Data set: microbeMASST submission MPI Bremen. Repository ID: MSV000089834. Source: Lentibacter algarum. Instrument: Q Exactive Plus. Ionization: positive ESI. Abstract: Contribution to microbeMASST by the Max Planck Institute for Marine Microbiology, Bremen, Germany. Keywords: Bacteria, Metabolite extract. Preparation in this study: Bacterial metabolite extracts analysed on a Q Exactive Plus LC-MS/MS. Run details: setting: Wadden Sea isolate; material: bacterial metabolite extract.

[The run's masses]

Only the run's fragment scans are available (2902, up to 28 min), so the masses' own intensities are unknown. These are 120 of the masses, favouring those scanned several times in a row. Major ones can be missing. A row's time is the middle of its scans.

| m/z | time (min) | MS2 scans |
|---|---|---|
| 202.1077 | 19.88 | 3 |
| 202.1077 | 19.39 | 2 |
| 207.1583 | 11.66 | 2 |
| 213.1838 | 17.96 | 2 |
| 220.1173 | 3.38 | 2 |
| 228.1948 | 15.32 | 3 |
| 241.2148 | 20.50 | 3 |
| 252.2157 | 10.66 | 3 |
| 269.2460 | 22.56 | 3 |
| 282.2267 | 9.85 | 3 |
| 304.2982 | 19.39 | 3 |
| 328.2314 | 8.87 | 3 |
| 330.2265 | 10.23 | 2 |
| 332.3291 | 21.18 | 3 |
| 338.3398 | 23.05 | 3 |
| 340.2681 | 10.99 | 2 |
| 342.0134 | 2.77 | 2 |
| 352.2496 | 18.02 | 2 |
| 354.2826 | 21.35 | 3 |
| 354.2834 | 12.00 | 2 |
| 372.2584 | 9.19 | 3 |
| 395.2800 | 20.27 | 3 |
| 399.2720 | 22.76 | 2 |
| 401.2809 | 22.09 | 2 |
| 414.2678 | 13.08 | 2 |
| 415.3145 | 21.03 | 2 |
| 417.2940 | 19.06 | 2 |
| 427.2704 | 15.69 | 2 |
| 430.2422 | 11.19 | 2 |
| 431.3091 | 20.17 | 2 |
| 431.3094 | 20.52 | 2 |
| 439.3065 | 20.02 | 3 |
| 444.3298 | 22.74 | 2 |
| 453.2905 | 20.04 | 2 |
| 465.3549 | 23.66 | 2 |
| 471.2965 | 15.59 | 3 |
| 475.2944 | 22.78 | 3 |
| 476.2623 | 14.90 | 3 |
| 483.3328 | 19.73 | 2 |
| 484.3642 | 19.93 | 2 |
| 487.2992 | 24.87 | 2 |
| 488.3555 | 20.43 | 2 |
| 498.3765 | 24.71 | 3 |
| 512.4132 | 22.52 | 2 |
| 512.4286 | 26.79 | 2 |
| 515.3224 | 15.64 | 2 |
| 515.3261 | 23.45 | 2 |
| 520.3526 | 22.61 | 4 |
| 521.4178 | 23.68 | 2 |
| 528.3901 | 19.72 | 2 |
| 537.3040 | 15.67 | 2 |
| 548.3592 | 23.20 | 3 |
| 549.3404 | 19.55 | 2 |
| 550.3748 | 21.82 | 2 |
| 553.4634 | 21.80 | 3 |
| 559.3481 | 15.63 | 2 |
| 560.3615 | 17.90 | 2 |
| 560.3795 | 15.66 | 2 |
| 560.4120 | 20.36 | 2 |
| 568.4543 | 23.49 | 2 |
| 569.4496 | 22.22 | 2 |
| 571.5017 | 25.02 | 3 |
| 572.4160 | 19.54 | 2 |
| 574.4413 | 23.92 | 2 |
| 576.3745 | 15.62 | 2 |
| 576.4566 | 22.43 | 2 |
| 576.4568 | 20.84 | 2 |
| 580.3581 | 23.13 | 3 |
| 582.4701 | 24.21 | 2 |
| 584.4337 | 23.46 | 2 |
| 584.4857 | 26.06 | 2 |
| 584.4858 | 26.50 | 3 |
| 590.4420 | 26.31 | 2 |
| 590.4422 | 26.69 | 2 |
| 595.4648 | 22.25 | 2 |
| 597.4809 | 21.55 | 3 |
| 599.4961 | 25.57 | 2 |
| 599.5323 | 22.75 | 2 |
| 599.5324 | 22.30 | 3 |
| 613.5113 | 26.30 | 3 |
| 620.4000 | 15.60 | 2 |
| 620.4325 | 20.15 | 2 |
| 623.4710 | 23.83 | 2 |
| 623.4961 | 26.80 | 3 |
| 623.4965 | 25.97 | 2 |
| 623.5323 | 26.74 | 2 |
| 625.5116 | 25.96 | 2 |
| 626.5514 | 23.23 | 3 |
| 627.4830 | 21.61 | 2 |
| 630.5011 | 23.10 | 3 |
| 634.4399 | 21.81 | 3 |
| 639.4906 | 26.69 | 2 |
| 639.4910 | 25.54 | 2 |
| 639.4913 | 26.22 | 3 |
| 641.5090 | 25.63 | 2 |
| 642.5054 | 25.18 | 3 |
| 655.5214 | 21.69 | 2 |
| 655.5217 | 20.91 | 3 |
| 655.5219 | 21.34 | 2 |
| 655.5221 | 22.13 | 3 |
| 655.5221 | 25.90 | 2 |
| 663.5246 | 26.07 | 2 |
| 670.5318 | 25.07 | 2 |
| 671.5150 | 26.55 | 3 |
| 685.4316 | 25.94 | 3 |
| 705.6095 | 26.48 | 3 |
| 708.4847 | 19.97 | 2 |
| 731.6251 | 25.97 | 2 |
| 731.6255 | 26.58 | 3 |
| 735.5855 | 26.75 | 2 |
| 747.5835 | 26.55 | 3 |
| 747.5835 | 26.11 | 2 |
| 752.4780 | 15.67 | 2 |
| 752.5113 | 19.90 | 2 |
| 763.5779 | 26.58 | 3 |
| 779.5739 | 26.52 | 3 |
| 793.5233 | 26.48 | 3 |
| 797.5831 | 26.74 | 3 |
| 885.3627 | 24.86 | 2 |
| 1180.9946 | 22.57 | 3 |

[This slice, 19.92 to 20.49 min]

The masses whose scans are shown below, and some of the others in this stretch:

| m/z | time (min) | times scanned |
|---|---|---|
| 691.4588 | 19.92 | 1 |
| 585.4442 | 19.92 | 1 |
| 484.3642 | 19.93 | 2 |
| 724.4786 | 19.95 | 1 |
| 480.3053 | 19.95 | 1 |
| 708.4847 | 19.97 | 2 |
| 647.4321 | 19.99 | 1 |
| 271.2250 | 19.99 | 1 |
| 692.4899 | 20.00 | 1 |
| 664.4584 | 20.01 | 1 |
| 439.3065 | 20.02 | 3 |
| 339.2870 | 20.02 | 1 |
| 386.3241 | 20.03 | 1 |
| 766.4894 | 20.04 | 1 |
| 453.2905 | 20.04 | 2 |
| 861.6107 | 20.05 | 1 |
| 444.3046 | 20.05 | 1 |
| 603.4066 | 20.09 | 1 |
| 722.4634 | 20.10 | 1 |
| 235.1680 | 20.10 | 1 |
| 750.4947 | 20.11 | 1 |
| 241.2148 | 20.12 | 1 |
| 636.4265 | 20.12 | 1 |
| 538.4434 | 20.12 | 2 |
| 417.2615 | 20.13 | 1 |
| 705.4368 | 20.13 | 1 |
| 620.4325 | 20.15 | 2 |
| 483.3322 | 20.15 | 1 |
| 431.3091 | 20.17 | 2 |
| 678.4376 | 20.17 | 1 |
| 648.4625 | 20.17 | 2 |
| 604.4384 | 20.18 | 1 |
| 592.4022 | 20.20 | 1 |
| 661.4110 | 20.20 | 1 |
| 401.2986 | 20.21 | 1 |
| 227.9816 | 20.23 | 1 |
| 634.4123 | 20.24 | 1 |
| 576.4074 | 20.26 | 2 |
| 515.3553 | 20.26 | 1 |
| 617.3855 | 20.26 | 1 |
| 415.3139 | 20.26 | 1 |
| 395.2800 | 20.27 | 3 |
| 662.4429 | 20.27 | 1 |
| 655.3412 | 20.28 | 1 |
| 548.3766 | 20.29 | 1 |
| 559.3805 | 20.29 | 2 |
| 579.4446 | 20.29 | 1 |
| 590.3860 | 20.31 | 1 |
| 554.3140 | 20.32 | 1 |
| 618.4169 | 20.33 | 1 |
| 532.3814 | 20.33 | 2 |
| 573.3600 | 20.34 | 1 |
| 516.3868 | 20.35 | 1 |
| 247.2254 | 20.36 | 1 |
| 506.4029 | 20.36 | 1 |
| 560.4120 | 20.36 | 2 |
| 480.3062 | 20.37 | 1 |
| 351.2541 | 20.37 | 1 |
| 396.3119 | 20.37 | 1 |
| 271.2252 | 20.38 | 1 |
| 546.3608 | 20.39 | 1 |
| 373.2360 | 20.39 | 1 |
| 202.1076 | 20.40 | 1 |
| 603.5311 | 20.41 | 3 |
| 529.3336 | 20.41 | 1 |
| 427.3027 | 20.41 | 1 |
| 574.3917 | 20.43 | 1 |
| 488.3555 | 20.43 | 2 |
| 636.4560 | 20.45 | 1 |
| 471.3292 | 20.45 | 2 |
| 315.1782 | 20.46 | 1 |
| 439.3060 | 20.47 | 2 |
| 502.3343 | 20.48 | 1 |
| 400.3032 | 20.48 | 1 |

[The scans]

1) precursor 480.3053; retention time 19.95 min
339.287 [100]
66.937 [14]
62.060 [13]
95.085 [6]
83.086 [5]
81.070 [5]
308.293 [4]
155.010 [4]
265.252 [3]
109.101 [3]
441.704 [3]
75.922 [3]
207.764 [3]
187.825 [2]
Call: [M+H]+ of LPE 18:1, C23H46NO7P (rule-based lipid annotation).
Peak formulas, by exact mass: m/z 62.060 C2H8NO+; m/z 81.070 C6H9+; m/z 83.086 C6H11+; m/z 95.085 C7H11+; m/z 308.293 C20H38NO+; m/z 339.287 C21H39O3+

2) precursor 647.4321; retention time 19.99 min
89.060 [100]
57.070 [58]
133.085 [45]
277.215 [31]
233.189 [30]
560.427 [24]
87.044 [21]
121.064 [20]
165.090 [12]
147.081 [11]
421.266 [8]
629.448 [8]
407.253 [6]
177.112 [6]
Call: Likely formula C34H62O11 ([M+H]+, ion C34H63O11+). Class: Benzene and substituted derivatives.
Peak formulas, by exact mass: m/z 57.070 C4H9+; m/z 87.044 C4H7O2+; m/z 89.060 C4H9O2+; m/z 121.064 C8H9O+; m/z 133.085 C6H13O3+; m/z 147.081 C10H11O+; m/z 165.090 C10H13O2+; m/z 177.112 C8H17O4+; m/z 233.189 C16H25O+; m/z 277.215 C18H29O2+
Candidates for C34H62O11 [M+H]+, with the chance of each: Oxtoxynol-10, CC(C)(C)CC(C)(C)c1ccc(OCCOCCOCCOCCOCCOCCOCCOCCOCCOCCO)cc1 46%; none of these 54%

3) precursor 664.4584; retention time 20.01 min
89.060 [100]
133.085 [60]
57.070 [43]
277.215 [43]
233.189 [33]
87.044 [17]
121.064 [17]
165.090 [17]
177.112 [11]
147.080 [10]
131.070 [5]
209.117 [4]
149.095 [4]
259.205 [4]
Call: Appears at about the same time as scan 2, and together they fit one molecule, C34H62O11, as [M+H]+ there and [M+NH4]+ here. The ion is then C34H66NO11+.
Peak formulas, by exact mass: m/z 57.070 C4H9+; m/z 87.044 C4H7O2+; m/z 89.060 C4H9O2+; m/z 121.064 C8H9O+; m/z 131.070 C6H11O3+; m/z 133.085 C6H13O3+; m/z 147.080 C10H11O+; m/z 149.095 C10H13O+; m/z 165.090 C10H13O2+; m/z 177.112 C8H17O4+; m/z 209.117 C12H17O3+; m/z 277.215 C18H29O2+

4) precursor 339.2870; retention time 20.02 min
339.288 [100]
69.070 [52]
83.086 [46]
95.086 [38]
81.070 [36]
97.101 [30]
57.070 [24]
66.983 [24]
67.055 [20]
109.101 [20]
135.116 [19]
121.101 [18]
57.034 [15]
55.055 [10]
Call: Likely formula C21H40O4 ([M+H-H2O]+, ion C21H39O3+). Class: Glycerolipids.
Peak formulas, by exact mass: m/z 55.055 C4H7+; m/z 57.034 C3H5O+; m/z 57.070 C4H9+; m/z 67.055 C5H7+; m/z 69.070 C5H9+; m/z 81.070 C6H9+; m/z 83.086 C6H11+; m/z 95.086 C7H11+; m/z 97.101 C7H13+; m/z 109.101 C8H13+; m/z 121.101 C9H13+; m/z 135.116 C10H15+; m/z 339.288 C21H39O3+ (precursor)

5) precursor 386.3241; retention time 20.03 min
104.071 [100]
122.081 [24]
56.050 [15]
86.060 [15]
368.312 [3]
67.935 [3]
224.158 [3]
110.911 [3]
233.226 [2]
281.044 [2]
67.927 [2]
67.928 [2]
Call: Composition C22H44NO4+; not identified further. Class: Fatty Acyls.
Peak formulas, by exact mass: m/z 56.050 C3H6N+; m/z 86.060 C4H8NO+; m/z 104.071 C4H10NO2+; m/z 122.081 C4H12NO3+

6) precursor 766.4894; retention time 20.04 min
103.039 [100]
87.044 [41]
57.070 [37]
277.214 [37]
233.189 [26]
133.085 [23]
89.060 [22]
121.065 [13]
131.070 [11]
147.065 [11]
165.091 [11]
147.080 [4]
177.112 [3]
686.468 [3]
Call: Likely formula C38H68O14 ([M+NH4]+, ion C38H72NO14+). Class: Benzene and substituted derivatives.
Peak formulas, by exact mass: m/z 57.070 C4H9+; m/z 87.044 C4H7O2+; m/z 89.060 C4H9O2+; m/z 103.039 C4H7O3+; m/z 121.065 C8H9O+; m/z 131.070 C6H11O3+; m/z 133.085 C6H13O3+; m/z 147.065 C6H11O4+; m/z 147.080 C10H11O+; m/z 165.091 C10H13O2+; m/z 233.189 C16H25O+
Candidates for C38H68O14 [M+NH4]+, with the chance of each: CCCCCCCCc1ccc(OCCOCCOCCOCCOCCOCCOCCOCCOCCOCCOCCOCC(=O)O)cc1 16%; CC(C)(C)CC(C)(C)c1ccc(OCCOCCOCCOCCOCCOCCOCCOCCOCCOCCOCCOCC(=O)O)cc1 (in silico) 16%; none of these 68%

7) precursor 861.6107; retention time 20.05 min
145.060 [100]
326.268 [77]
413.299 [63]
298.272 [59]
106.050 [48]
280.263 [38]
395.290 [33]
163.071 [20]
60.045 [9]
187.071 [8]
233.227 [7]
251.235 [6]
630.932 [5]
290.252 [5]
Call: Composition C44H85N4O12+; not identified further. Class: Carboxylic acids and derivatives.
Peak formulas, by exact mass: m/z 60.045 C2H6NO+; m/z 106.050 C3H8NO3+; m/z 145.060 C5H9N2O3+; m/z 163.071 C5H11N2O4+; m/z 187.071 C7H11N2O4+; m/z 233.227 C17H29+; m/z 280.263 C18H34NO+; m/z 326.268 C19H36NO3+; m/z 395.290 C22H39N2O4+; m/z 413.299 C22H41N2O5+

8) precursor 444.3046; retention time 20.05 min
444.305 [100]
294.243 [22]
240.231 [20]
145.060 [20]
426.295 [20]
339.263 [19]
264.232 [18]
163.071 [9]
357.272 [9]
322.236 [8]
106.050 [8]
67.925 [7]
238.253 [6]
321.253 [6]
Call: Tentative composition C22H42N3O6+.
Peak formulas, by exact mass: m/z 106.050 C3H8NO3+; m/z 145.060 C5H9N2O3+; m/z 163.071 C5H11N2O4+; m/z 238.253 C16H32N+; m/z 240.231 C15H30NO+; m/z 264.232 C17H30NO+; m/z 294.243 C18H32NO2+; m/z 321.253 C19H33N2O2+; m/z 322.236 C19H32NO3+; m/z 339.263 C19H35N2O3+; m/z 426.295 C22H40N3O5+ (H2O lost); m/z 444.305 C22H42N3O6+ (precursor)

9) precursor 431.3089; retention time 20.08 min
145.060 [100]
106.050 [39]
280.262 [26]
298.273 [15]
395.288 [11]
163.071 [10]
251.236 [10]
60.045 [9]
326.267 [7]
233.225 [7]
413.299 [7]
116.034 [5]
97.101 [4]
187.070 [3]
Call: Likely formula C22H42N2O6 ([M+H]+, ion C22H43N2O6+).
Peak formulas, by exact mass: m/z 60.045 C2H6NO+; m/z 106.050 C3H8NO3+; m/z 116.034 C4H6NO3+; m/z 145.060 C5H9N2O3+; m/z 163.071 C5H11N2O4+; m/z 233.225 C17H29+; m/z 251.236 C17H31O+; m/z 280.262 C18H34NO+; m/z 298.273 C18H36NO2+; m/z 326.267 C19H36NO3+; m/z 395.288 C22H39N2O4+ (2 H2O lost); m/z 413.299 C22H41N2O5+ (H2O lost)

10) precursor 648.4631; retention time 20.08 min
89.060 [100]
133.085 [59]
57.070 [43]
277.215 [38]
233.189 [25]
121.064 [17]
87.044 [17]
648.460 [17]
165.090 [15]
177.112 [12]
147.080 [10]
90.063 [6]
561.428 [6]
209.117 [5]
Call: Likely formula C34H62O10 ([M+NH4]+, ion C34H66NO10+). Class: Benzene and substituted derivatives.
Peak formulas, by exact mass: m/z 57.070 C4H9+; m/z 87.044 C4H7O2+; m/z 121.064 C8H9O+; m/z 147.080 C10H11O+; m/z 165.090 C10H13O2+; m/z 209.117 C12H17O3+; m/z 233.189 C16H25O+; m/z 277.215 C18H29O2+; m/z 648.460 C34H66NO10+ (precursor)
Candidates for C34H62O10 [M+NH4]+, with the chance of each: CCOCCOCCOCCOCCOCCOCCOCCOCCOCCOc1ccc(C(C)(C)CC(C)(C)C)cc1 (in silico) 19%; none of these 81%

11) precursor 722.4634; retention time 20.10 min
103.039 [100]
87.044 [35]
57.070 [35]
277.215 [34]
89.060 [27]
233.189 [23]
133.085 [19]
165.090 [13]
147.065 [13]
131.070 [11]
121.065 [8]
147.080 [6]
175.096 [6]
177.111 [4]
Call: Likely formula C36H64O13 ([M+NH4]+, ion C36H68NO13+).
Peak formulas, by exact mass: m/z 57.070 C4H9+; m/z 87.044 C4H7O2+; m/z 89.060 C4H9O2+; m/z 103.039 C4H7O3+; m/z 121.065 C8H9O+; m/z 131.070 C6H11O3+; m/z 133.085 C6H13O3+; m/z 147.065 C6H11O4+; m/z 147.080 C10H11O+; m/z 165.090 C10H13O2+; m/z 175.096 C8H15O4+; m/z 233.189 C16H25O+; m/z 277.215 C18H29O2+
Candidates for C36H64O13 [M+NH4]+, with the chance of each: CC(C)(C)CC(C)(C)c1ccc(OCCOCCOCCOCCOCCOCCOCCOCCOCCOCCOCC(=O)O)cc1 49%; CCCCCCCCc1ccc(OCCOCCOCCOCCOCCOCCOCCOCCOCCOCCOCC(=O)O)cc1 27%; none of these 24%

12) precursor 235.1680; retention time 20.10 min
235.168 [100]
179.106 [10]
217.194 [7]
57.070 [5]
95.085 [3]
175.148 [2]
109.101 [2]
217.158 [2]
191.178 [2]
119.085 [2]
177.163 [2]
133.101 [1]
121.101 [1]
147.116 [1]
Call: Likely formula C15H22O2 ([M+H]+, ion C15H23O2+).
Peak formulas, by exact mass: m/z 57.070 C4H9+; m/z 95.085 C7H11+; m/z 109.101 C8H13+; m/z 119.085 C9H11+; m/z 121.101 C9H13+; m/z 133.101 C10H13+; m/z 147.116 C11H15+ (C4H8O2 lost); m/z 175.148 C13H19+ (C2H4O2 lost); m/z 177.163 C13H21+ (C2H2O2 lost); m/z 179.106 C11H15O2+ (C4H8 lost); m/z 191.178 C14H23+ (CO2 lost); m/z 217.158 C15H21O+ (H2O lost); m/z 235.168 C15H23O2+ (precursor)

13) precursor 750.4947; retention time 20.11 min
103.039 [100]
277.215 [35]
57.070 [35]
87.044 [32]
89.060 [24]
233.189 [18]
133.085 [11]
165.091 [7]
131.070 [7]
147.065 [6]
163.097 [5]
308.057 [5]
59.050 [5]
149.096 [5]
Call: Likely formula C38H68O13 ([M+NH4]+, ion C38H72NO13+).
Peak formulas, by exact mass: m/z 57.070 C4H9+; m/z 59.050 C3H7O+; m/z 87.044 C4H7O2+; m/z 89.060 C4H9O2+; m/z 103.039 C4H7O3+; m/z 131.070 C6H11O3+; m/z 133.085 C6H13O3+; m/z 147.065 C6H11O4+; m/z 149.096 C10H13O+; m/z 163.097 C7H15O4+; m/z 165.091 C10H13O2+; m/z 233.189 C16H25O+

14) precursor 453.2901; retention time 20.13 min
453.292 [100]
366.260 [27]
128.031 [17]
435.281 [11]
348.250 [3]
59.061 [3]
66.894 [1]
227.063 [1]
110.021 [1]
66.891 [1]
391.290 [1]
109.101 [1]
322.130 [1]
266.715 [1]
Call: Likely formula C22H42N2O6 ([M+Na]+, ion C22H42N2NaO6+). Class: Carboxylic acids and derivatives.
Peak formulas, by exact mass: m/z 59.061 C2H7N2+; m/z 109.101 C8H13+; m/z 110.021 C3H5NNaO2+; m/z 128.031 C3H7NNaO3+; m/z 227.063 C7H12N2NaO5+; m/z 348.250 C19H35NNaO3+; m/z 366.260 C19H37NNaO4+ (C3H5NO2 lost); m/z 435.281 C22H40N2NaO5+ (H2O lost); m/z 453.292 C22H42N2NaO6+ (precursor)
Candidates for C22H42N2O6 [M+Na]+, with the chance of each: N-3-hydroxy-13-methyl-hexadecanoyl glycyl-serine, CC(C)CCCCCCCCCCCC(O)CC(=O)NCC(=O)NC(CO)C(=O)O 44%; CCCCCCCCCCCCCCC(O)CC(=O)NCC(=O)NC(CO)C(=O)O (in silico) 5%; none of these 51%

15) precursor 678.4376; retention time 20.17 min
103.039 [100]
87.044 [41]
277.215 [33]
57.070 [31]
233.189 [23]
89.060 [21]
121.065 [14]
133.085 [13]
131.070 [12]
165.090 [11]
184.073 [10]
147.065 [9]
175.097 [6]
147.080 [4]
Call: Likely formula C34H60O12 ([M+NH4]+, ion C34H64NO12+).
Peak formulas, by exact mass: m/z 57.070 C4H9+; m/z 87.044 C4H7O2+; m/z 89.060 C4H9O2+; m/z 103.039 C4H7O3+; m/z 121.065 C8H9O+; m/z 131.070 C6H11O3+; m/z 133.085 C6H13O3+; m/z 147.065 C6H11O4+; m/z 165.090 C10H13O2+; m/z 175.097 C8H15O4+; m/z 233.189 C16H25O+; m/z 277.215 C18H29O2+
Candidates for C34H60O12 [M+NH4]+, with the chance of each: CC(C)(C)CC(C)(C)c1ccc(OCCOCCOCCOCCOCCOCCOCCOCCOCCOCC(=O)O)cc1 (in silico) 13%; CCCCCCCCc1ccc(OCCOCCOCCOCCOCCOCCOCCOCCOCCOCC(=O)O)cc1 9%; none of these 78%

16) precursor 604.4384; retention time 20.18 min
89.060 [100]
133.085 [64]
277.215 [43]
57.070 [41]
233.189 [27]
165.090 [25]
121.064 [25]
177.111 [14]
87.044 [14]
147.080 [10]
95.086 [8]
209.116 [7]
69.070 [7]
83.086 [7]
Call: Likely formula C32H58O9 ([M+NH4]+, ion C32H62NO9+). Class: Benzene and substituted derivatives.
Peak formulas, by exact mass: m/z 57.070 C4H9+; m/z 69.070 C5H9+; m/z 83.086 C6H11+; m/z 87.044 C4H7O2+; m/z 95.086 C7H11+; m/z 121.064 C8H9O+; m/z 147.080 C10H11O+; m/z 165.090 C10H13O2+; m/z 209.116 C12H17O3+; m/z 233.189 C16H25O+; m/z 277.215 C18H29O2+
Candidates for C32H58O9 [M+NH4]+, with the chance of each: CCOCCOCCOCCOCCOCCOCCOCCOCCOc1ccc(C(C)(C)CC(C)(C)C)cc1 (in silico) 18%; none of these 82%

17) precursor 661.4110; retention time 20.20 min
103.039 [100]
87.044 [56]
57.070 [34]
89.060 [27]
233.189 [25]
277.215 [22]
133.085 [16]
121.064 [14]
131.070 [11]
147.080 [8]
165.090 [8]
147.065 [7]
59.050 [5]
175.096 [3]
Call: Elutes with scan 15, and the two masses fit one molecule, C34H60O12, as [M+NH4]+ there and [M+H]+ here. That would make the ion C34H61O12+.
Peak formulas, by exact mass: m/z 57.070 C4H9+; m/z 59.050 C3H7O+; m/z 87.044 C4H7O2+; m/z 89.060 C4H9O2+; m/z 103.039 C4H7O3+; m/z 121.064 C8H9O+; m/z 131.070 C6H11O3+; m/z 133.085 C6H13O3+; m/z 147.065 C6H11O4+; m/z 147.080 C10H11O+; m/z 165.090 C10H13O2+; m/z 233.189 C16H25O+; m/z 277.215 C18H29O2+

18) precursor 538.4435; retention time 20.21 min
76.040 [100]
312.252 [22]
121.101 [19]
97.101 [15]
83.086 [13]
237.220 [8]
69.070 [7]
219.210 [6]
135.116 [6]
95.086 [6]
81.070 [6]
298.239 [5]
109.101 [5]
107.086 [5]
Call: Tentatively 2-[8-[(Z)-tetradec-9-enoyl]oxyhexadecanoylamino]acetic acid, CCCCC=CCCCCCCCC(=O)OC(CCCCCCCC)CCCCCCC(=O)NCC(=O)O or a related isomer (C32H59NO5, [M+H]+). Class: Carboxylic acids and derivatives.
Peak formulas, by exact mass: m/z 69.070 C5H9+; m/z 76.040 C2H6NO2+; m/z 81.070 C6H9+; m/z 83.086 C6H11+; m/z 95.086 C7H11+; m/z 97.101 C7H13+; m/z 107.086 C8H11+; m/z 109.101 C8H13+; m/z 121.101 C9H13+; m/z 135.116 C10H15+; m/z 219.210 C16H27+; m/z 237.220 C16H29O+; m/z 298.239 C17H32NO3+; m/z 312.252 C18H34NO3+
Candidates for C32H59NO5 [M+H]+, with the chance of each: 2-[8-[(Z)-tetradec-9-enoyl]oxyhexadecanoylamino]acetic acid, CCCCC=CCCCCCCCC(=O)OC(CCCCCCCC)CCCCCCC(=O)NCC(=O)O 18%; 2-[8-[(Z)-hexadec-9-enoyl]oxytetradecanoylamino]acetic acid, CCCCCCC=CCCCCCCCC(=O)OC(CCCCCC)CCCCCCC(=O)NCC(=O)O 6%; CCCCC=CCCCCCCCC(=O)OC(CCCCCCC)CCCCCCCC(=O)NCC(=O)O (in silico) 4%; none of these 72%

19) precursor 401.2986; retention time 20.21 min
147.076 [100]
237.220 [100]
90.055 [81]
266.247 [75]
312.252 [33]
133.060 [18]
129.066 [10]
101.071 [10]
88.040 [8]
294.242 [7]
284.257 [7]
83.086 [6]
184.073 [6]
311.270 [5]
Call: Likely formula C21H40N2O5 ([M+H]+, ion C21H41N2O5+). Class: Carboxylic acids and derivatives.
Peak formulas, by exact mass: m/z 83.086 C6H11+; m/z 88.040 C3H6NO2+; m/z 90.055 C3H8NO2+; m/z 101.071 C4H9N2O+; m/z 129.066 C5H9N2O2+; m/z 133.060 C4H9N2O3+; m/z 147.076 C5H11N2O3+; m/z 237.220 C16H29O+; m/z 266.247 C17H32NO+; m/z 284.257 C17H34NO2+; m/z 294.242 C18H32NO2+; m/z 311.270 C18H35N2O2+ (C3H6O3 lost); m/z 312.252 C18H34NO3+ (C3H7NO2 lost)
Candidates for C21H40N2O5 [M+H]+, with the chance of each: CCCCCCCCCCCCCC(O)CC(=O)NCC(=O)NC(C)C(=O)O (in silico) 14%; none of these 86%

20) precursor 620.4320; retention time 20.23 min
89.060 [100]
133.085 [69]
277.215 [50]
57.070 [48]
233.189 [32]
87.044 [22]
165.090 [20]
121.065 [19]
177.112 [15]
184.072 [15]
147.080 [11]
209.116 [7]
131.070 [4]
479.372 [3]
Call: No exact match. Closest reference: Nonoxynol-9, CCCCCCCCCc1ccc(OCCOCCOCCOCCOCCOCCOCCOCCOCCO)cc1 ([M+NH4]+ 634.4525), shifted by -14.0157 (-CH2). Formula C32H58O10, [M+NH4]+. Reads as one CH2 fewer (demethylated form or lower homolog). The formula is firmer than the structure.
Peak formulas, by exact mass: m/z 57.070 C4H9+; m/z 87.044 C4H7O2+; m/z 89.060 C4H9O2+; m/z 121.065 C8H9O+; m/z 131.070 C6H11O3+; m/z 133.085 C6H13O3+; m/z 147.080 C10H11O+; m/z 165.090 C10H13O2+; m/z 177.112 C8H17O4+; m/z 209.116 C12H17O3+; m/z 233.189 C16H25O+; m/z 277.215 C18H29O2+

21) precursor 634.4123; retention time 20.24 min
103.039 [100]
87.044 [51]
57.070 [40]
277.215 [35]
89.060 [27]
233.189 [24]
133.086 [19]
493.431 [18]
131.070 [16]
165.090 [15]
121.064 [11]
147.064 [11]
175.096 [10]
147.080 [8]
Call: Likely formula C32H56O11 ([M+NH4]+, ion C32H60NO11+).
Peak formulas, by exact mass: m/z 57.070 C4H9+; m/z 87.044 C4H7O2+; m/z 89.060 C4H9O2+; m/z 103.039 C4H7O3+; m/z 121.064 C8H9O+; m/z 131.070 C6H11O3+; m/z 133.086 C6H13O3+; m/z 147.064 C6H11O4+; m/z 147.080 C10H11O+; m/z 165.090 C10H13O2+; m/z 175.096 C8H15O4+; m/z 233.189 C16H25O+; m/z 277.215 C18H29O2+
Candidates for C32H56O11 [M+NH4]+, with the chance of each: CC(C)(C)CC(C)(C)c1ccc(OCCOCCOCCOCCOCCOCCOCCOCCOCC(=O)O)cc1 (in silico) 9%; CCCCCCCCc1ccccc1OCCOCCOCCOCCOCCOCCOCCOCCOCC(=O)O 6%; CCCCCCCCc1ccc(OCCOCCOCCOCCOCCOCCOCCOCCOCC(=O)O)cc1 3%; none of these 82%

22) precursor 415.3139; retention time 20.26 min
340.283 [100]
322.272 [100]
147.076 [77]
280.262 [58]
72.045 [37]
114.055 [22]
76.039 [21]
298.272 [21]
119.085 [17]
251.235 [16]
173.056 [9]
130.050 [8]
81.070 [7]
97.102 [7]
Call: Tentative composition C22H43N2O5+. A better scan would help confirm this.
Peak formulas, by exact mass: m/z 72.045 C3H6NO+; m/z 76.039 C2H6NO2+; m/z 81.070 C6H9+; m/z 97.102 C7H13+; m/z 114.055 C5H8NO2+; m/z 119.085 C9H11+; m/z 130.050 C5H8NO3+; m/z 147.076 C5H11N2O3+; m/z 173.056 C6H9N2O4+; m/z 280.262 C18H34NO+; m/z 322.272 C20H36NO2+ (C2H7NO3 lost); m/z 340.283 C20H38NO3+ (C2H5NO2 lost)

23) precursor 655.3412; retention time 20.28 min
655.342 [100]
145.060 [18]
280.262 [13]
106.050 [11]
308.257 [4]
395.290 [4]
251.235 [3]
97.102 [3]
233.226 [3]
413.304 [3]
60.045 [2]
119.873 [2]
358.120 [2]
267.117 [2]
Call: Elutes with scan 21, and the two masses fit one molecule, C32H56O11, as [M+NH4]+ there and [M+K]+ here. That would make the ion C32H56KO11+.

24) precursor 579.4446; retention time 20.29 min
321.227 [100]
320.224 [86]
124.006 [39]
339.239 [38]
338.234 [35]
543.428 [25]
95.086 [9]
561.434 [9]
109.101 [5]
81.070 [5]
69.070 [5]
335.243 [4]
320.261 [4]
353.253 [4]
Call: Likely formula C31H63NO6S ([M+H]+, ion C31H64NO6S+). Class: Fatty Acyls. What was isolated is the M+1 isotope of that ion.

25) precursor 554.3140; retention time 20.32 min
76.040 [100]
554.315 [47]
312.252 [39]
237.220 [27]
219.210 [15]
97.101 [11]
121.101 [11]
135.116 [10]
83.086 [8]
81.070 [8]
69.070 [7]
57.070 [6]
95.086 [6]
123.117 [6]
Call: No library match. Tentative formulas, best first: C25H48NO12+ 0.77. If C25H48NO12+: peaks explained: 312.252 C18H34NO3+, 237.220 C16H29O+, 219.210 C16H27+, 135.116 C10H15+, 123.117 C9H15+, 121.101 C9H13+, 97.101 C7H13+, 95.086 C7H11+, 83.086 C6H11+, 81.070 C6H9+, 69.070 C5H9+, 57.070 C4H9+.

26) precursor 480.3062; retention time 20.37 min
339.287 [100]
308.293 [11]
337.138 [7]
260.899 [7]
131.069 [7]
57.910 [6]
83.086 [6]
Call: lysophosphatidylethanolamine; LPE 18:1; C23H46NO7P; [M+H]+. The chain is known only by its carbons and double bonds.
Peak formulas, by exact mass: m/z 83.086 C6H11+; m/z 131.069 C6H11O3+; m/z 308.293 C20H38NO+; m/z 339.287 C21H39O3+

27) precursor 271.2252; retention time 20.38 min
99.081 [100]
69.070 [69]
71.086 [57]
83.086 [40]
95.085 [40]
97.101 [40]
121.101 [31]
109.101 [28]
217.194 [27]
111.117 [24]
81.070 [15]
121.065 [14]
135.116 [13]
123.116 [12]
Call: Composition C16H31O3+; not identified further.
Peak formulas, by exact mass: m/z 69.070 C5H9+; m/z 71.086 C5H11+; m/z 81.070 C6H9+; m/z 83.086 C6H11+; m/z 95.085 C7H11+; m/z 97.101 C7H13+; m/z 99.081 C6H11O+; m/z 109.101 C8H13+; m/z 111.117 C8H15+; m/z 121.065 C8H9O+; m/z 121.101 C9H13+; m/z 123.116 C9H15+; m/z 135.116 C10H15+; m/z 217.194 C16H25+ (3 H2O lost)
Candidates for C16H30O3 [M+H]+, with the chance of each: 9-Oxohexadecanoic acid, CCCCCCCC(=O)CCCCCCCC(=O)O 24%; 10-keto palmitic acid, CCCCCCC(=O)CCCCCCCCC(=O)O 5%; none of these 71%

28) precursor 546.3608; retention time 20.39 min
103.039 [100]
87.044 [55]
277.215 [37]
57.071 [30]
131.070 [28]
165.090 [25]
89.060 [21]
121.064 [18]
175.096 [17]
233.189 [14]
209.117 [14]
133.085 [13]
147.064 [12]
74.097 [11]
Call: Likely formula C28H48O9 ([M+NH4]+, ion C28H52NO9+).
Peak formulas, by exact mass: m/z 57.071 C4H9+; m/z 87.044 C4H7O2+; m/z 89.060 C4H9O2+; m/z 103.039 C4H7O3+; m/z 121.064 C8H9O+; m/z 131.070 C6H11O3+; m/z 133.085 C6H13O3+; m/z 147.064 C6H11O4+; m/z 165.090 C10H13O2+; m/z 175.096 C8H15O4+; m/z 209.117 C12H17O3+; m/z 233.189 C16H25O+; m/z 277.215 C18H29O2+
Candidates for C28H48O9 [M+NH4]+, with the chance of each: CC(C)(C)CC(C)(C)c1ccc(OCCOCCOCCOCCOCCOCCOCC(=O)O)cc1 (in silico) 22%; CCCCCCCCc1ccc(OCCOCCOCCOCCOCCOCCOCC(=O)O)cc1 6%; none of these 72%

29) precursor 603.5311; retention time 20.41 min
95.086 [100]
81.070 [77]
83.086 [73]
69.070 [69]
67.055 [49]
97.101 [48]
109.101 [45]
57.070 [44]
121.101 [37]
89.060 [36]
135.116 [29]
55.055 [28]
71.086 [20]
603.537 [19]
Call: Composition C39H71O4+; not identified further. Class: Glycerolipids.
Peak formulas, by exact mass: m/z 55.055 C4H7+; m/z 57.070 C4H9+; m/z 67.055 C5H7+; m/z 69.070 C5H9+; m/z 71.086 C5H11+; m/z 81.070 C6H9+; m/z 83.086 C6H11+; m/z 95.086 C7H11+; m/z 97.101 C7H13+; m/z 109.101 C8H13+; m/z 121.101 C9H13+; m/z 135.116 C10H15+; m/z 603.537 C39H71O4+ (precursor)

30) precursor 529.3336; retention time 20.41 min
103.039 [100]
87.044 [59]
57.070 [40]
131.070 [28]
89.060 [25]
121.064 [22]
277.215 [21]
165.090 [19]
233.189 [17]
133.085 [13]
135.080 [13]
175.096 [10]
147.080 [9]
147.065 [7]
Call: Elutes with scan 28, and together they fit one molecule, C28H48O9, as [M+NH4]+ there and [M+H]+ here. That would make the ion C28H49O9+.
Peak formulas, by exact mass: m/z 57.070 C4H9+; m/z 87.044 C4H7O2+; m/z 89.060 C4H9O2+; m/z 103.039 C4H7O3+; m/z 121.064 C8H9O+; m/z 131.070 C6H11O3+; m/z 133.085 C6H13O3+; m/z 135.080 C9H11O+; m/z 147.065 C6H11O4+; m/z 147.080 C10H11O+; m/z 165.090 C10H13O2+; m/z 175.096 C8H15O4+; m/z 233.189 C16H25O+; m/z 277.215 C18H29O2+

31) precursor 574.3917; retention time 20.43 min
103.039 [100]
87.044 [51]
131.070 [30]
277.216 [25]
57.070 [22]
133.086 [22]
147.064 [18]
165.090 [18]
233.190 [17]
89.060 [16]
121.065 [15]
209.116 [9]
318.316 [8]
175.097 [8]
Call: Likely formula C30H52O9 ([M+NH4]+, ion C30H56NO9+).
Peak formulas, by exact mass: m/z 57.070 C4H9+; m/z 87.044 C4H7O2+; m/z 89.060 C4H9O2+; m/z 103.039 C4H7O3+; m/z 121.065 C8H9O+; m/z 131.070 C6H11O3+; m/z 133.086 C6H13O3+; m/z 147.064 C6H11O4+; m/z 165.090 C10H13O2+; m/z 175.097 C8H15O4+; m/z 209.116 C12H17O3+; m/z 233.190 C16H25O+; m/z 277.216 C18H29O2+; m/z 318.316 C22H40N+

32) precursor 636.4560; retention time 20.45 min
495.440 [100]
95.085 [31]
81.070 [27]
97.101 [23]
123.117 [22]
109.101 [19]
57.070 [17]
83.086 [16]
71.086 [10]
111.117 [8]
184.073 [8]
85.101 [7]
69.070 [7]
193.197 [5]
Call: Composition C33H67NO8P+; not identified further. Class: Glycerophospholipids.
Peak formulas, by exact mass: m/z 57.070 C4H9+; m/z 69.070 C5H9+; m/z 71.086 C5H11+; m/z 81.070 C6H9+; m/z 83.086 C6H11+; m/z 85.101 C6H13+; m/z 95.085 C7H11+; m/z 97.101 C7H13+; m/z 109.101 C8H13+; m/z 111.117 C8H15+; m/z 123.117 C9H15+; m/z 184.073 C5H15NO4P+; m/z 495.440 C31H59O4+

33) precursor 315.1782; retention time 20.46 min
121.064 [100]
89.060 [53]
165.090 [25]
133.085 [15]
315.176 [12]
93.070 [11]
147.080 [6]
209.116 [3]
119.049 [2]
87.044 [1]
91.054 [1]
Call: Composition C16H27O6+; not identified further. Class: Phenol ethers. Possibly formed in the source.
Peak formulas, by exact mass: m/z 89.060 C4H9O2+; m/z 93.070 C7H9+; m/z 121.064 C8H9O+; m/z 133.085 C6H13O3+; m/z 147.080 C10H11O+; m/z 165.090 C10H13O2+; m/z 315.176 C16H27O6+ (precursor)

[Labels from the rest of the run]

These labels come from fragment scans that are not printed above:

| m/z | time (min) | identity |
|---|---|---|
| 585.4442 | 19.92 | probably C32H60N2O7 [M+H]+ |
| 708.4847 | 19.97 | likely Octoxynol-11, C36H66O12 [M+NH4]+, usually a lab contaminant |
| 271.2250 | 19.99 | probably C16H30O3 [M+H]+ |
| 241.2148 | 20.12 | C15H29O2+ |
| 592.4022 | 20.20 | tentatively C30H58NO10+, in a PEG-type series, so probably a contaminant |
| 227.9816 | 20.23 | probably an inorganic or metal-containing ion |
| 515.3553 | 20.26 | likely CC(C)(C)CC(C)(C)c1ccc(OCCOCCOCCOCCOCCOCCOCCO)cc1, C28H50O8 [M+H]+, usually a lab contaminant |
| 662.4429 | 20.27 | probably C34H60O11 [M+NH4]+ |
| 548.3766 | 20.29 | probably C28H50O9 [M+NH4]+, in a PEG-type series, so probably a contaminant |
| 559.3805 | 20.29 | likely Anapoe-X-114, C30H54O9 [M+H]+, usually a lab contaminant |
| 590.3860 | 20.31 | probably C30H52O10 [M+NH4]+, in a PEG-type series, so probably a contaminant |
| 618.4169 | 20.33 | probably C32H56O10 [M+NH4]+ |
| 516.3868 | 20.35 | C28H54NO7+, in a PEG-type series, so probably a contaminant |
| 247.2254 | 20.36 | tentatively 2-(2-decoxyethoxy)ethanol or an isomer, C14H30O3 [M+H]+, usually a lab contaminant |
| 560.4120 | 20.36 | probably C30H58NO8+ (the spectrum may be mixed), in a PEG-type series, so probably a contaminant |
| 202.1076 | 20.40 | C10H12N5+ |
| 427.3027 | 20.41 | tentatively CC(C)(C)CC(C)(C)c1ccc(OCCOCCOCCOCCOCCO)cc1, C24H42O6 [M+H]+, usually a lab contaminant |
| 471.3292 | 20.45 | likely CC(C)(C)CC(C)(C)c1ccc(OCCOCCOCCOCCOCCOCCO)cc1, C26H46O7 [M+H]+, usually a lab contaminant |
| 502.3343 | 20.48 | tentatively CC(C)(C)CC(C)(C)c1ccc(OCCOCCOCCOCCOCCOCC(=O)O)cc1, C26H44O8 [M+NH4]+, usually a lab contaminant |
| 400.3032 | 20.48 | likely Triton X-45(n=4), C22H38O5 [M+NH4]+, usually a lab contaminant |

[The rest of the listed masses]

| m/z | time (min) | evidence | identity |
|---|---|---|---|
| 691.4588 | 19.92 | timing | probably [M+H]+ of the molecule that gives 708.4847 (likely Octoxynol-11), usually a lab contaminant |
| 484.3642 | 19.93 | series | likely an ethoxylated polymer, one of a series 44.026 Da apart in neutral mass |
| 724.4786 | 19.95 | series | likely an ethoxylated polymer, one of a series 44.026 Da apart in neutral mass |
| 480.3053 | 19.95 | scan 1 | LPE 18:1, C23H46NO7P [M+H]+ |
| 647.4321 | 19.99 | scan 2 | probably C34H62O11 [M+H]+, in a PEG-type series, so probably a contaminant |
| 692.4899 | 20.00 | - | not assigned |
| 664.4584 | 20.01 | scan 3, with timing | probably [M+NH4]+ of the molecule that gives 647.4321 (C34H62O11), in a PEG-type series, so probably a contaminant |
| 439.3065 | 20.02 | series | likely an ethoxylated polymer, one of a series 44.026 Da apart in neutral mass |
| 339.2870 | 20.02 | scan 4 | probably C21H40O4 [M+H-H2O]+ |
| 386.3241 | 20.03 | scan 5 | C22H44NO4+ |
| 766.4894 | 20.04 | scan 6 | probably C38H68O14 [M+NH4]+, in a PEG-type series, so probably a contaminant |
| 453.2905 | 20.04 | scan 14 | probably C22H42N2O6 [M+Na]+ |
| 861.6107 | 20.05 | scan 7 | C44H85N4O12+ |
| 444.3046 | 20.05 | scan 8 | tentatively C22H42N3O6+ |
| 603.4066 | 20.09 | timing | probably [M+H]+ of the molecule that gives 620.4325 (C32H58O10), in a PEG-type series, so probably a contaminant |
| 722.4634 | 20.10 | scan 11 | probably C36H64O13 [M+NH4]+, in a PEG-type series, so probably a contaminant |
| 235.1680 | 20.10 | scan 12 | probably C15H22O2 [M+H]+ |
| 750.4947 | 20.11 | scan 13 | probably C38H68O13 [M+NH4]+ |
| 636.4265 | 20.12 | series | likely an ethoxylated polymer, one of a series 44.026 Da apart in neutral mass |
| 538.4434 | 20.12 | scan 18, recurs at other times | tentatively 2-[8-[(Z)-tetradec-9-enoyl]oxyhexadecanoylamino]acetic acid or an isomer, C32H59NO5 [M+H]+ (perhaps background, or a peak's tail) |
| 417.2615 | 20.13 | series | likely an ethoxylated polymer, one of a series 44.026 Da apart in neutral mass |
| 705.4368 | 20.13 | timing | probably [M+H]+ of the molecule that gives 722.4634 (C36H64O13), in a PEG-type series, so probably a contaminant |
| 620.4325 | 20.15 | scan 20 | probably C32H58O10 [M+NH4]+, in a PEG-type series, so probably a contaminant |
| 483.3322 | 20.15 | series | likely an ethoxylated polymer, one of a series 44.026 Da apart in neutral mass |
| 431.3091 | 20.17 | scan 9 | probably C22H42N2O6 [M+H]+ |
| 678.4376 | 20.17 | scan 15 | probably C34H60O12 [M+NH4]+, in a PEG-type series, so probably a contaminant |
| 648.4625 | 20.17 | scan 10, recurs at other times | probably C34H62O10 [M+NH4]+ (perhaps background, or a peak's tail) |
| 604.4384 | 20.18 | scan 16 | probably C32H58O9 [M+NH4]+, in a PEG-type series, so probably a contaminant |
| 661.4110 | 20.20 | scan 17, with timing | probably [M+H]+ of the molecule that gives 678.4376 (C34H60O12), in a PEG-type series, so probably a contaminant |
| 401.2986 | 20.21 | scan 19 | probably C21H40N2O5 [M+H]+ |
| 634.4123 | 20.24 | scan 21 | probably C32H56O11 [M+NH4]+, in a PEG-type series, so probably a contaminant |
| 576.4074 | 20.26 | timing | probably [M+NH4]+ of the molecule that gives 559.3805 (likely Anapoe-X-114), usually a lab contaminant |
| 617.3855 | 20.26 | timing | probably [M+H]+ of the molecule that gives 634.4123 (C32H56O11), in a PEG-type series, so probably a contaminant |
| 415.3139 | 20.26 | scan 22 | tentatively C22H43N2O5+ |
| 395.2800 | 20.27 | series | likely an ethoxylated polymer, one of a series 44.026 Da apart in neutral mass |
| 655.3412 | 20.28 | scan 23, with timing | probably [M+K]+ of the molecule that gives 634.4123 (C32H56O11), in a PEG-type series, so probably a contaminant |
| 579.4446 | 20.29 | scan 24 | perhaps an isotope peak of C31H64NO6S+ |
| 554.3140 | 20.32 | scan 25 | not assigned |
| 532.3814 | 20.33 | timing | probably [M+NH4]+ of the molecule that gives 515.3553 (C28H50O8), usually a lab contaminant |
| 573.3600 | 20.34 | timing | probably [M+H]+ of the molecule that gives 590.3860 (C30H52O10), in a PEG-type series, so probably a contaminant |
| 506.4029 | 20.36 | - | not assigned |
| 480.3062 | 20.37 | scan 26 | LPE 18:1, C23H46NO7P [M+H]+ |
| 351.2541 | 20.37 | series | likely an ethoxylated polymer, one of a series 44.026 Da apart in neutral mass |
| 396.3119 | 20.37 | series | likely an ethoxylated polymer, one of a series 44.026 Da apart in neutral mass |
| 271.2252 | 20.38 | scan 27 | C16H31O3+ |
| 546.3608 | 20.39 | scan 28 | probably C28H48O9 [M+NH4]+, in a PEG-type series, so probably a contaminant |
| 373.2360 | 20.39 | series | likely an ethoxylated polymer, one of a series 44.026 Da apart in neutral mass |
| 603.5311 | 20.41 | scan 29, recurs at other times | C39H71O4+ (perhaps background, or a peak's tail) |
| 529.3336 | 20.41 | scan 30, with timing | probably [M+H]+ of the molecule that gives 546.3608 (C28H48O9), in a PEG-type series, so probably a contaminant |
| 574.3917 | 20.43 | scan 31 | probably C30H52O9 [M+NH4]+ |
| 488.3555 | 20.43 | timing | probably [M+NH4]+ of the molecule that gives 471.3292 (C26H46O7), usually a lab contaminant |
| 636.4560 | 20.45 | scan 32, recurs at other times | C33H67NO8P+ (perhaps background, or a peak's tail) |
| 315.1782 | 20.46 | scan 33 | C16H27O6+ |
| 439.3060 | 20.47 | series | likely an ethoxylated polymer, one of a series 44.026 Da apart in neutral mass |

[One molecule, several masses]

- At 19.97 min, 2 masses probably come from one molecule, likely Octoxynol-11 (C36H66O12), usually a lab contaminant: 708.4847 [M+NH4]+ and 691.4588 [M+H]+.
- At 19.99 min, 2 masses probably come from one molecule, C34H62O11, in a PEG-type series, so probably a contaminant: 647.4321 [M+H]+ and 664.4584 [M+NH4]+.
- At 20.10 min, 2 masses probably come from one molecule, C36H64O13, in a PEG-type series, so probably a contaminant: 722.4634 [M+NH4]+ and 705.4368 [M+H]+.
- At 20.15 min, 2 masses probably come from one molecule, C32H58O10, in a PEG-type series, so probably a contaminant: 620.4325 [M+NH4]+ and 603.4066 [M+H]+.
- At 20.17 min, 2 masses probably come from one molecule, C34H60O12, in a PEG-type series, so probably a contaminant: 678.4376 [M+NH4]+ and 661.4110 [M+H]+.
- At 20.24 min, 3 masses probably come from one molecule, C32H56O11, in a PEG-type series, so probably a contaminant: 634.4123 [M+NH4]+, 617.3855 [M+H]+ and 655.3412 [M+K]+.
- At 20.26 min, 2 masses probably come from one molecule, likely CC(C)(C)CC(C)(C)c1ccc(OCCOCCOCCOCCOCCOCCOCCO)cc1 (C28H50O8), usually a lab contaminant: 515.3553 [M+H]+ and 532.3814 [M+NH4]+.
- At 20.29 min, 2 masses probably come from one molecule, likely Anapoe-X-114 (C30H54O9), usually a lab contaminant: 559.3805 [M+H]+ and 576.4074 [M+NH4]+.
- At 20.31 min, 2 masses probably come from one molecule, C30H52O10, in a PEG-type series, so probably a contaminant: 590.3860 [M+NH4]+ and 573.3600 [M+H]+.
- At 20.39 min, 2 masses probably come from one molecule, C28H48O9, in a PEG-type series, so probably a contaminant: 546.3608 [M+NH4]+ and 529.3336 [M+H]+.
- At 20.45 min, 2 masses probably come from one molecule, likely CC(C)(C)CC(C)(C)c1ccc(OCCOCCOCCOCCOCCOCCO)cc1 (C26H46O7), usually a lab contaminant: 471.3292 [M+H]+ and 488.3555 [M+NH4]+.